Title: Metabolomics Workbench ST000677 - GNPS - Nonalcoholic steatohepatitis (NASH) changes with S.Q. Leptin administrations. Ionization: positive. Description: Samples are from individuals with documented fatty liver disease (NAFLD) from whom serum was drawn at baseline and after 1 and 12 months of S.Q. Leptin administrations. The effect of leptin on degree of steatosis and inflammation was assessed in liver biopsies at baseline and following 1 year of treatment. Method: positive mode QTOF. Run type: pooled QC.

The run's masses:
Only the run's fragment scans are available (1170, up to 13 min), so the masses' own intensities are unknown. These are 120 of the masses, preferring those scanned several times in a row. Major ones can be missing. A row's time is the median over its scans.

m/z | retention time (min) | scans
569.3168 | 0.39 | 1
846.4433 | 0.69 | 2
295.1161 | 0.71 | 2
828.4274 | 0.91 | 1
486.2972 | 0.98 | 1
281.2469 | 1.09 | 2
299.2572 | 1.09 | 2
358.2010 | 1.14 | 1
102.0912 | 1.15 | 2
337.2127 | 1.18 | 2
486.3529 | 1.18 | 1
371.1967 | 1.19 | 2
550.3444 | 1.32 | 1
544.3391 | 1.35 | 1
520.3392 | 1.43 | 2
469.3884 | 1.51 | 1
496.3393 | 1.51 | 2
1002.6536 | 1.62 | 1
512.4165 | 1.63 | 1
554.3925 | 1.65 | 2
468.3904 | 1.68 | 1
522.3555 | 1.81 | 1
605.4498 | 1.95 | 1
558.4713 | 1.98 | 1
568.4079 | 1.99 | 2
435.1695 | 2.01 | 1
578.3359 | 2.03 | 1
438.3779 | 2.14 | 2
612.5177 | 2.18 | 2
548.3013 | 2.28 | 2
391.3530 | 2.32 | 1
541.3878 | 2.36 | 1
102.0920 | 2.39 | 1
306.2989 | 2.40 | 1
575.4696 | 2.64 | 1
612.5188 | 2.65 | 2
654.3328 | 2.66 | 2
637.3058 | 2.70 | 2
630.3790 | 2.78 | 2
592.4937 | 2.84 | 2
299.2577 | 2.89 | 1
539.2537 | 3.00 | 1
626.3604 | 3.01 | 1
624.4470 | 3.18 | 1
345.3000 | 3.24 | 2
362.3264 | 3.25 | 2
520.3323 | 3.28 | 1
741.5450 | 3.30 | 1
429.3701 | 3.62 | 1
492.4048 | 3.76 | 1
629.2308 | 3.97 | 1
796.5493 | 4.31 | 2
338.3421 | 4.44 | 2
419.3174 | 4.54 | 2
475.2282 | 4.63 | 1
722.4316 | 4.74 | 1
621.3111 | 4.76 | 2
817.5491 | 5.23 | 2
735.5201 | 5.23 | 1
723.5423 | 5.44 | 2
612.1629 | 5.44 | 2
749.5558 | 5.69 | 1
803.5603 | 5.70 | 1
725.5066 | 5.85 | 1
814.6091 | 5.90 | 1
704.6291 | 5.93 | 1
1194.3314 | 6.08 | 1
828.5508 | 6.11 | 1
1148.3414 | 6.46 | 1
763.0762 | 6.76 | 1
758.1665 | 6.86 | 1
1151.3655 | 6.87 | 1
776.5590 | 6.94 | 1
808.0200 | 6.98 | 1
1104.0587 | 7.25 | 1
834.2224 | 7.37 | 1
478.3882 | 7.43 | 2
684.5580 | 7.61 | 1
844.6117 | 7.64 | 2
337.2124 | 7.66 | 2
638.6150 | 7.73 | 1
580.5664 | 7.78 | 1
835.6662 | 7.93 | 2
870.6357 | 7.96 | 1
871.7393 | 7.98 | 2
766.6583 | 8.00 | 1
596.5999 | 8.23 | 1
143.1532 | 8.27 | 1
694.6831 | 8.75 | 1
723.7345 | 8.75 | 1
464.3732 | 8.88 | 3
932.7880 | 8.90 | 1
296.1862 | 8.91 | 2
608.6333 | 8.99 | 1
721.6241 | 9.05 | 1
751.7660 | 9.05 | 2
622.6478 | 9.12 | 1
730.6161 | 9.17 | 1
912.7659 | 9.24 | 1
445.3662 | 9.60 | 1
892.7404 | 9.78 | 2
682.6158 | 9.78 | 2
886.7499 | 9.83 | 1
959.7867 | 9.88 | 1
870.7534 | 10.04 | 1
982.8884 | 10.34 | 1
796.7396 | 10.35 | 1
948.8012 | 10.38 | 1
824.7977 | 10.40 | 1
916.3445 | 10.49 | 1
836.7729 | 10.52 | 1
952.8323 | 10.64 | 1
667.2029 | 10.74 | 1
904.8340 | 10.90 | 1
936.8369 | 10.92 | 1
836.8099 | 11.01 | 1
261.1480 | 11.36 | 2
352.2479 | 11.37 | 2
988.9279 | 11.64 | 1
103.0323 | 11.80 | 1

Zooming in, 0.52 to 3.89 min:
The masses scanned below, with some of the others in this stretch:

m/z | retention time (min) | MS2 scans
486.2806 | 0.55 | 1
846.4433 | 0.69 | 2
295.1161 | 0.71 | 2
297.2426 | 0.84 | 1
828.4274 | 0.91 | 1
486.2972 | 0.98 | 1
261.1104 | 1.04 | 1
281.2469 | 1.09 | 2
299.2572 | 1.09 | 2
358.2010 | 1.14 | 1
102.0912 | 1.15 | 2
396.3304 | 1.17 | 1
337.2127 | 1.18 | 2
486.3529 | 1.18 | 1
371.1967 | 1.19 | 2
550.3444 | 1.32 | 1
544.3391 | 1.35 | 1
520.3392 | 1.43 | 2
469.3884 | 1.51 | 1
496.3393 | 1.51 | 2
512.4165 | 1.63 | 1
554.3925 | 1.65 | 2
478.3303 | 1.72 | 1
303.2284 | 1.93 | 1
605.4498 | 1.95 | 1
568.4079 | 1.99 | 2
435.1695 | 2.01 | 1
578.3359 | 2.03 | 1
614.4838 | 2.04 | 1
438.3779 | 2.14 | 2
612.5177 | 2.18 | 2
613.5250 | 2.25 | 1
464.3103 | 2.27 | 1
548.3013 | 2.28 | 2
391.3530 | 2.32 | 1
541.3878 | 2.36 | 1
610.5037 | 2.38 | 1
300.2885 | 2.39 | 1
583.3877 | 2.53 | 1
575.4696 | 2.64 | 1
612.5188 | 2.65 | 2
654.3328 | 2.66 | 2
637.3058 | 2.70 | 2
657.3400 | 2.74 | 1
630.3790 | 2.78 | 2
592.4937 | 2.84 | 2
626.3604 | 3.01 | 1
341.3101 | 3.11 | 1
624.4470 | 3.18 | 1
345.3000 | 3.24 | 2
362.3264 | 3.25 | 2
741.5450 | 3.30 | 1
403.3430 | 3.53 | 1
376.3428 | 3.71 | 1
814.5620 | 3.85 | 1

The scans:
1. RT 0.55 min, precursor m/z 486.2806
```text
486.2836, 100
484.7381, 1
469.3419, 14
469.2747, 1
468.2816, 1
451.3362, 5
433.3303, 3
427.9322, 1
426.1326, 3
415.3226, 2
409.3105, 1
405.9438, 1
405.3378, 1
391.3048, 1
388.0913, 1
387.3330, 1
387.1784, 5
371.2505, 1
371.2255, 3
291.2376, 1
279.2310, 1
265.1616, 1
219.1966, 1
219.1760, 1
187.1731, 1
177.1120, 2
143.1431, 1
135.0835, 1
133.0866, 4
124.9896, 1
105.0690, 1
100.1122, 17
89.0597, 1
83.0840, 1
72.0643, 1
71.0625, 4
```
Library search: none. No formula scored well. By mass alone: 133.0866 C6H13O3+, 105.0690 C8H9+, 100.1122 C6H14N+, 89.0597 C4H9O2+. Commonly read as 133.0866 (polyethylene glycol unit), though other structures fit.

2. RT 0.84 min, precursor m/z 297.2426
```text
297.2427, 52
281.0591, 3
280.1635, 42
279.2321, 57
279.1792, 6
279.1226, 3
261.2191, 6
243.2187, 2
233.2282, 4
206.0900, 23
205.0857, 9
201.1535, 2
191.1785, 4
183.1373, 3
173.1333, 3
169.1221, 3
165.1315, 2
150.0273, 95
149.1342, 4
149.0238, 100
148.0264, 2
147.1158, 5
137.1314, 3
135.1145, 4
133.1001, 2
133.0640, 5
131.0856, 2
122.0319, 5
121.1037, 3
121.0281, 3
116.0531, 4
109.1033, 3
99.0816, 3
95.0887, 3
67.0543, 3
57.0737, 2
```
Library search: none. No formula scored well. Neutral losses: H2O to 279.2321.

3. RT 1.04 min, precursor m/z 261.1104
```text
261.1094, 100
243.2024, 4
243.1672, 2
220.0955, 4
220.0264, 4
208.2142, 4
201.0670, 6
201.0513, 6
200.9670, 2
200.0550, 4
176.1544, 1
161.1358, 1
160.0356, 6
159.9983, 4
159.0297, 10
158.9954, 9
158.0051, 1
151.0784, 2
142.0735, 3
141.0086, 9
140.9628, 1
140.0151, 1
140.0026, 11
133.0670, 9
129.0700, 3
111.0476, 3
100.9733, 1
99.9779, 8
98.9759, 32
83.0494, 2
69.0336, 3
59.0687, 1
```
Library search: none. No formula scored well. By mass alone: 129.0700 C10H9+, 83.0494 C5H7O+, 69.0336 C4H5O+.

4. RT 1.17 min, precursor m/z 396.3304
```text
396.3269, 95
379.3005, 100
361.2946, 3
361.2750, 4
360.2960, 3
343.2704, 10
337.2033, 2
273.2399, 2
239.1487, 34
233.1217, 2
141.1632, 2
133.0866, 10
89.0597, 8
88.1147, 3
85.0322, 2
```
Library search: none. No formula scored well. By mass alone: 133.0866 C6H13O3+, 89.0597 C4H9O2+.

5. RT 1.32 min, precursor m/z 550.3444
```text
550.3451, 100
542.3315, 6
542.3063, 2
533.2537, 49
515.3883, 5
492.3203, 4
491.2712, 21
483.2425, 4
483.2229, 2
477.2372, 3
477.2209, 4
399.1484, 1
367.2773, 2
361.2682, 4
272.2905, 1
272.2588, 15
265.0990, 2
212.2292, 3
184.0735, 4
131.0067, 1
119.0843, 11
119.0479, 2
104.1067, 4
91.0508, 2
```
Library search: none. No formula scored well. Neutral losses: C3H9N to 491.2712. By mass alone: 104.1067 C5H14NO+.

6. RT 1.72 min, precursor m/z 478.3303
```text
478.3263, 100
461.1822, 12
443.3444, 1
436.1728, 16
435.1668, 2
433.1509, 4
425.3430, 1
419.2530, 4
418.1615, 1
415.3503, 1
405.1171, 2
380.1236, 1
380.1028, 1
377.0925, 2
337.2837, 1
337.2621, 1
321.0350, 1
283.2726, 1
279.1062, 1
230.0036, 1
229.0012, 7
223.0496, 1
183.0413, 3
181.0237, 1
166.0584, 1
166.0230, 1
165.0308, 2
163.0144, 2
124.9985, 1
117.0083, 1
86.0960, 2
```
Tentative composition C24H49NO6P+. Another ion of the same compound would help confirm this.

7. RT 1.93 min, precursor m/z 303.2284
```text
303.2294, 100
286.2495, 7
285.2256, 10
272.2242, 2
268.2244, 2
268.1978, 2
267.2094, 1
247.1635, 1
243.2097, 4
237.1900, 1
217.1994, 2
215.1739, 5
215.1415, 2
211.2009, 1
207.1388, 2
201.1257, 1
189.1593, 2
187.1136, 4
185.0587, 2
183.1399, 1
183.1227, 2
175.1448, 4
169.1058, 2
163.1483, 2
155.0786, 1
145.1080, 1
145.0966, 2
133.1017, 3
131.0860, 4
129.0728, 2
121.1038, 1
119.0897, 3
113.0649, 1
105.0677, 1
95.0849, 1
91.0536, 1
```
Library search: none. No formula scored well. By mass alone: 163.1483 C12H19+, 145.0966 C6H13N2O2+, 95.0849 C7H11+, 91.0536 C7H7+.

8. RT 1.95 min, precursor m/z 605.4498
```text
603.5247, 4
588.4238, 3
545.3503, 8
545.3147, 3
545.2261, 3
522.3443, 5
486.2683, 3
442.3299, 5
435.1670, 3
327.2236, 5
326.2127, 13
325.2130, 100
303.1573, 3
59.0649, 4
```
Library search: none. Candidate ion formulas, none certain: C35H61N2O6+ 0.18.

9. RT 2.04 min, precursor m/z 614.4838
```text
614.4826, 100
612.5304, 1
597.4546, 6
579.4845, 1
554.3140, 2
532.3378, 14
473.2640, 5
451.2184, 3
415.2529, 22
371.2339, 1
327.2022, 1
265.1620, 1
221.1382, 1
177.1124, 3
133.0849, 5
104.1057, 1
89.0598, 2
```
Ion C31H68NO10+, likely [M+NH4]+ of C31H64O10; structure open.
Annotated peaks: 614.4826 C31H68NO10+ precursor; 597.4546 C31H65O10+; 415.2529 C18H39O10+; 221.1382 C10H21O5+; 177.1124 C8H17O4+; 133.0849 C6H13O3+; 89.0598 C4H9O2+
Ranked candidates for C31H64O10 [M+NH4]+: CCCCCCCCCCCCCOCCOCCOCCOCCOCCOCCOCCOCCOCCO (17%); CC(C)CCCCCCCCCCOCCOCCOCCOCCOCCOCCOCCOCCOCCO (7%); CCCCCCCCCCCC(C)OCCOCCOCCOCCOCCOCCOCCOCCOCCO (in silico) (6%); something else (70%)

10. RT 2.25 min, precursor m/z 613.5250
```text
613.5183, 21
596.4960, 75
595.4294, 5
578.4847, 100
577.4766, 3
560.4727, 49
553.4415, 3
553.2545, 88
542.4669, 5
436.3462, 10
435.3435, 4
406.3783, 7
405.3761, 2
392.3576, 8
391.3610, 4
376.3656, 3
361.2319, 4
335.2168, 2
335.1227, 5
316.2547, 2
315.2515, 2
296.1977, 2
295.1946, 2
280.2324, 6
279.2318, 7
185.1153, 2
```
Tentative composition C36H70NO6+. What was isolated is the M+1 isotope of that ion.

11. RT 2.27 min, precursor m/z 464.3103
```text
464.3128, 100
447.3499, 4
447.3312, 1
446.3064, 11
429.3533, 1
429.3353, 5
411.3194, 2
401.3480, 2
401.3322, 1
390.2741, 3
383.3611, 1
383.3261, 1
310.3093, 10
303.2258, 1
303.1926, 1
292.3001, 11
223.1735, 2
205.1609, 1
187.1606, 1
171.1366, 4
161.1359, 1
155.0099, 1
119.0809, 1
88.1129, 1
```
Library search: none. No formula scored well. By mass alone: 119.0809 C4H11N2O2+, 88.1129 C5H14N+.

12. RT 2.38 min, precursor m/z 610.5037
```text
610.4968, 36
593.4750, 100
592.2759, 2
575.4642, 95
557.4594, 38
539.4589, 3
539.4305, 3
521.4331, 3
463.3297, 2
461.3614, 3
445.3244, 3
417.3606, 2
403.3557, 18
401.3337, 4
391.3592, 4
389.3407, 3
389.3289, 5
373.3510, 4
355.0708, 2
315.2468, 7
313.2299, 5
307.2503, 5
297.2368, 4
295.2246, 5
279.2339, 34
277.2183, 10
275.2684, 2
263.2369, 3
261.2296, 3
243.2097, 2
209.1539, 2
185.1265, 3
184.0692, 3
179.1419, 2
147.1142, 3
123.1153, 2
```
Tentative composition C36H68NO6+. Another ion of the same compound would help confirm this.
Annotated peaks: 610.4968 C36H68NO6+ precursor; 593.4750 C36H65O6+; 575.4642 C36H63O5+; 403.3557 C27H47O2+

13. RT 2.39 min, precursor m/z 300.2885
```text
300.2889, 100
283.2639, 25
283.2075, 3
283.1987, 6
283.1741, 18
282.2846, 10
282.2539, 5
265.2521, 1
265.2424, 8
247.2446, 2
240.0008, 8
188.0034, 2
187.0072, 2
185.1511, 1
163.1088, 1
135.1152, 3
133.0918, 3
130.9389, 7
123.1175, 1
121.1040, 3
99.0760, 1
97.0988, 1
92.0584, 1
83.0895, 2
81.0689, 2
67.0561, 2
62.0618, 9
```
Tentative composition C18H38NO2+.

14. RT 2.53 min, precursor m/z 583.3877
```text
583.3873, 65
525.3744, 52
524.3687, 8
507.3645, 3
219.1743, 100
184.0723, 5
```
Tentative composition C33H51N4O5+.
Annotated peaks: 583.3873 C33H51N4O5+ precursor; 219.1743 C15H23O+
Ranked candidates for C33H47N3O5 [M+NH4]+: CC(C)(C)c1cc(Cn2c(=O)[nH]c(=O)n(Cc3cc(C(C)(C)C)c(O)c(C(C)(C)C)c3)c2=O)cc(C(C)(C)C)c1O (46%); something else (54%)

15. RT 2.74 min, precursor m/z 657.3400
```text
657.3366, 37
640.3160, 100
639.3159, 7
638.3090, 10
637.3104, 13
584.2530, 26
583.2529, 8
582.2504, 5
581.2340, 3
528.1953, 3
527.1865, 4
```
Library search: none. No formula scored well.

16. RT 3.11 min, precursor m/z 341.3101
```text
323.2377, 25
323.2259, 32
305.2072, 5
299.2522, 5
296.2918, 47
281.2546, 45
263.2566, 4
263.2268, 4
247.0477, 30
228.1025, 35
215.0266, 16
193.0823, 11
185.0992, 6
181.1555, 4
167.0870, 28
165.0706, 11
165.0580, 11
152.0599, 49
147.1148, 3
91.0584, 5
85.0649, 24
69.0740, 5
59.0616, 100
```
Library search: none. No formula scored well. By mass alone: 85.0649 C5H9O+.

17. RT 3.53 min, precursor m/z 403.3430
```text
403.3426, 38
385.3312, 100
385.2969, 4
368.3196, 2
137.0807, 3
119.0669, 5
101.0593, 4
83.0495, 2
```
Tentatively [3-hydroxy-2,2-bis(hydroxymethyl)propyl] octadecanoate, CCCCCCCCCCCCCCCCCC(=O)OCC(CO)(CO)CO or a related isomer (C23H46O5, [M+H]+). Class: Fatty Acyls.
Annotated peaks: 403.3426 C23H47O5+ precursor; 385.3312 C23H45O4+; 101.0593 C5H9O2+
Ranked candidates for C23H46O5 [M+H]+: [3-hydroxy-2,2-bis(hydroxymethyl)propyl] octadecanoate, CCCCCCCCCCCCCCCCCC(=O)OCC(CO)(CO)CO (22%); CC(CCC(C(=O)OCC(CO)(CO)CO)C(C)CC(C)(C)C)CC(C)(C)C (6%); something else (72%)

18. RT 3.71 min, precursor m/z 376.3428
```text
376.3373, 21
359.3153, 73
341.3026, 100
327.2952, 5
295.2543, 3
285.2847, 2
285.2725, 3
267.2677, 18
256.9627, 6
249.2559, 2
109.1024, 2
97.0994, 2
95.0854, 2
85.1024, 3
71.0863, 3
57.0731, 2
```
Composition C21H46NO4+; not identified further. Another ion of the same compound would help confirm this.

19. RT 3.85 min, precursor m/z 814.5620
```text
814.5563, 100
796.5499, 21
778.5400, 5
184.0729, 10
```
Tentative composition C44H81NO10P+. Class: Glycerophospholipids.
Annotated peaks: 814.5563 C44H81NO10P+ precursor; 796.5499 C44H79NO9P+; 778.5400 C44H77NO8P+; 184.0729 C5H15NO4P+

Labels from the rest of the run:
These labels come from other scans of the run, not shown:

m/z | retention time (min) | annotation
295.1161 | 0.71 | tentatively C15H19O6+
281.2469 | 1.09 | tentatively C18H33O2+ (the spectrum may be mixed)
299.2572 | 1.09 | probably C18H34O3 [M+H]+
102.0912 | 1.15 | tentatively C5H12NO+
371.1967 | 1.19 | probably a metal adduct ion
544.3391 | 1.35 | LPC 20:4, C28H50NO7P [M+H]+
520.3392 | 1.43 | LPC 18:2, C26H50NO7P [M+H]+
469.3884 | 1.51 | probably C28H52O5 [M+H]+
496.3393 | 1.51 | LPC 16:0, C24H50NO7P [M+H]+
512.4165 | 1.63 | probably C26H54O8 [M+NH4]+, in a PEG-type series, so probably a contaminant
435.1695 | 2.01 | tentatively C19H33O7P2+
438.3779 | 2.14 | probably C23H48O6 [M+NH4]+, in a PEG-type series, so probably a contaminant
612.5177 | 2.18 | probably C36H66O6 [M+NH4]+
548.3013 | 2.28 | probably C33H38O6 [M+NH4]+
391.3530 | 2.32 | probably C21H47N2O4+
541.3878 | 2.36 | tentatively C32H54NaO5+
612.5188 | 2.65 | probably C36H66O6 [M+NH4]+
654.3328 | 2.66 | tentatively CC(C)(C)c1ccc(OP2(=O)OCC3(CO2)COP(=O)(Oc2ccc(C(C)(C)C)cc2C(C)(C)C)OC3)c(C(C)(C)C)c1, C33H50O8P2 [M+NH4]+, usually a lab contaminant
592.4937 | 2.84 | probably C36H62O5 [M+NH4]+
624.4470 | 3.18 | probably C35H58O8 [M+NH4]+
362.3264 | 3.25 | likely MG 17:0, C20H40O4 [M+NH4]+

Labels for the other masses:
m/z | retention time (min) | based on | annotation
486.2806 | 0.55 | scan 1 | unlabelled
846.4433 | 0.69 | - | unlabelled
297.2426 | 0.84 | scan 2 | unlabelled
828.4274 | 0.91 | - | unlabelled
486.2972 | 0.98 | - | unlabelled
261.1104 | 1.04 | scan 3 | unlabelled
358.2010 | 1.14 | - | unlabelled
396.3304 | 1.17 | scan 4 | unlabelled
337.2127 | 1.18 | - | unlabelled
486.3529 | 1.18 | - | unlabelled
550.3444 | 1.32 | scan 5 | unlabelled
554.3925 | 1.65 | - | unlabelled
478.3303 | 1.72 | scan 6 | tentatively C24H49NO6P+
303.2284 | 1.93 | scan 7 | unlabelled
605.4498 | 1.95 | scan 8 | unlabelled
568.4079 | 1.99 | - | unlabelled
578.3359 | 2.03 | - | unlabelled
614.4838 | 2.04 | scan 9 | probably C31H64O10 [M+NH4]+, in a PEG-type series, so probably a contaminant
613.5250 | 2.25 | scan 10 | perhaps an isotope peak of C36H70NO6+
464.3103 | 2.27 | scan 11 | unlabelled
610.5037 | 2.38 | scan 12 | tentatively C36H68NO6+
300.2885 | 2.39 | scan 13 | tentatively C18H38NO2+
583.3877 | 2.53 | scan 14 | tentatively C33H51N4O5+
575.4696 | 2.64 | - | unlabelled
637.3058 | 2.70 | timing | probably [M+H]+ of the molecule that gives 654.3328 (C33H50O8P2), usually a lab contaminant
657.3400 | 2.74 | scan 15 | unlabelled
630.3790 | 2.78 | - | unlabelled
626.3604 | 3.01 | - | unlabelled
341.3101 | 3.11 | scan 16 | unlabelled
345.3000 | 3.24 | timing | probably [M+H]+ of the molecule that gives 362.3264 (likely MG 17:0)
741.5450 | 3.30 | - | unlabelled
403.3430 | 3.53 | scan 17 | tentatively [3-hydroxy-2,2-bis(hydroxymethyl)propyl] octadecanoate or an isomer, C23H46O5 [M+H]+, usually a lab contaminant
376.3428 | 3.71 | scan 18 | probably C21H46NO4+
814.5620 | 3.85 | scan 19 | tentatively C44H81NO10P+

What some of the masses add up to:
- At 2.66 min, 2 masses probably come from one molecule, tentatively CC(C)(C)c1ccc(OP2(=O)OCC3(CO2)COP(=O)(Oc2ccc(C(C)(C)C)cc2C(C)(C)C)OC3)c(C(C)(C)C)c1 (C33H50O8P2), usually a lab contaminant: 654.3328 [M+NH4]+ and 637.3058 [M+H]+.
- At 3.25 min, 2 masses probably come from one molecule, likely MG 17:0 (C20H40O4): 362.3264 [M+NH4]+ and 345.3000 [M+H]+.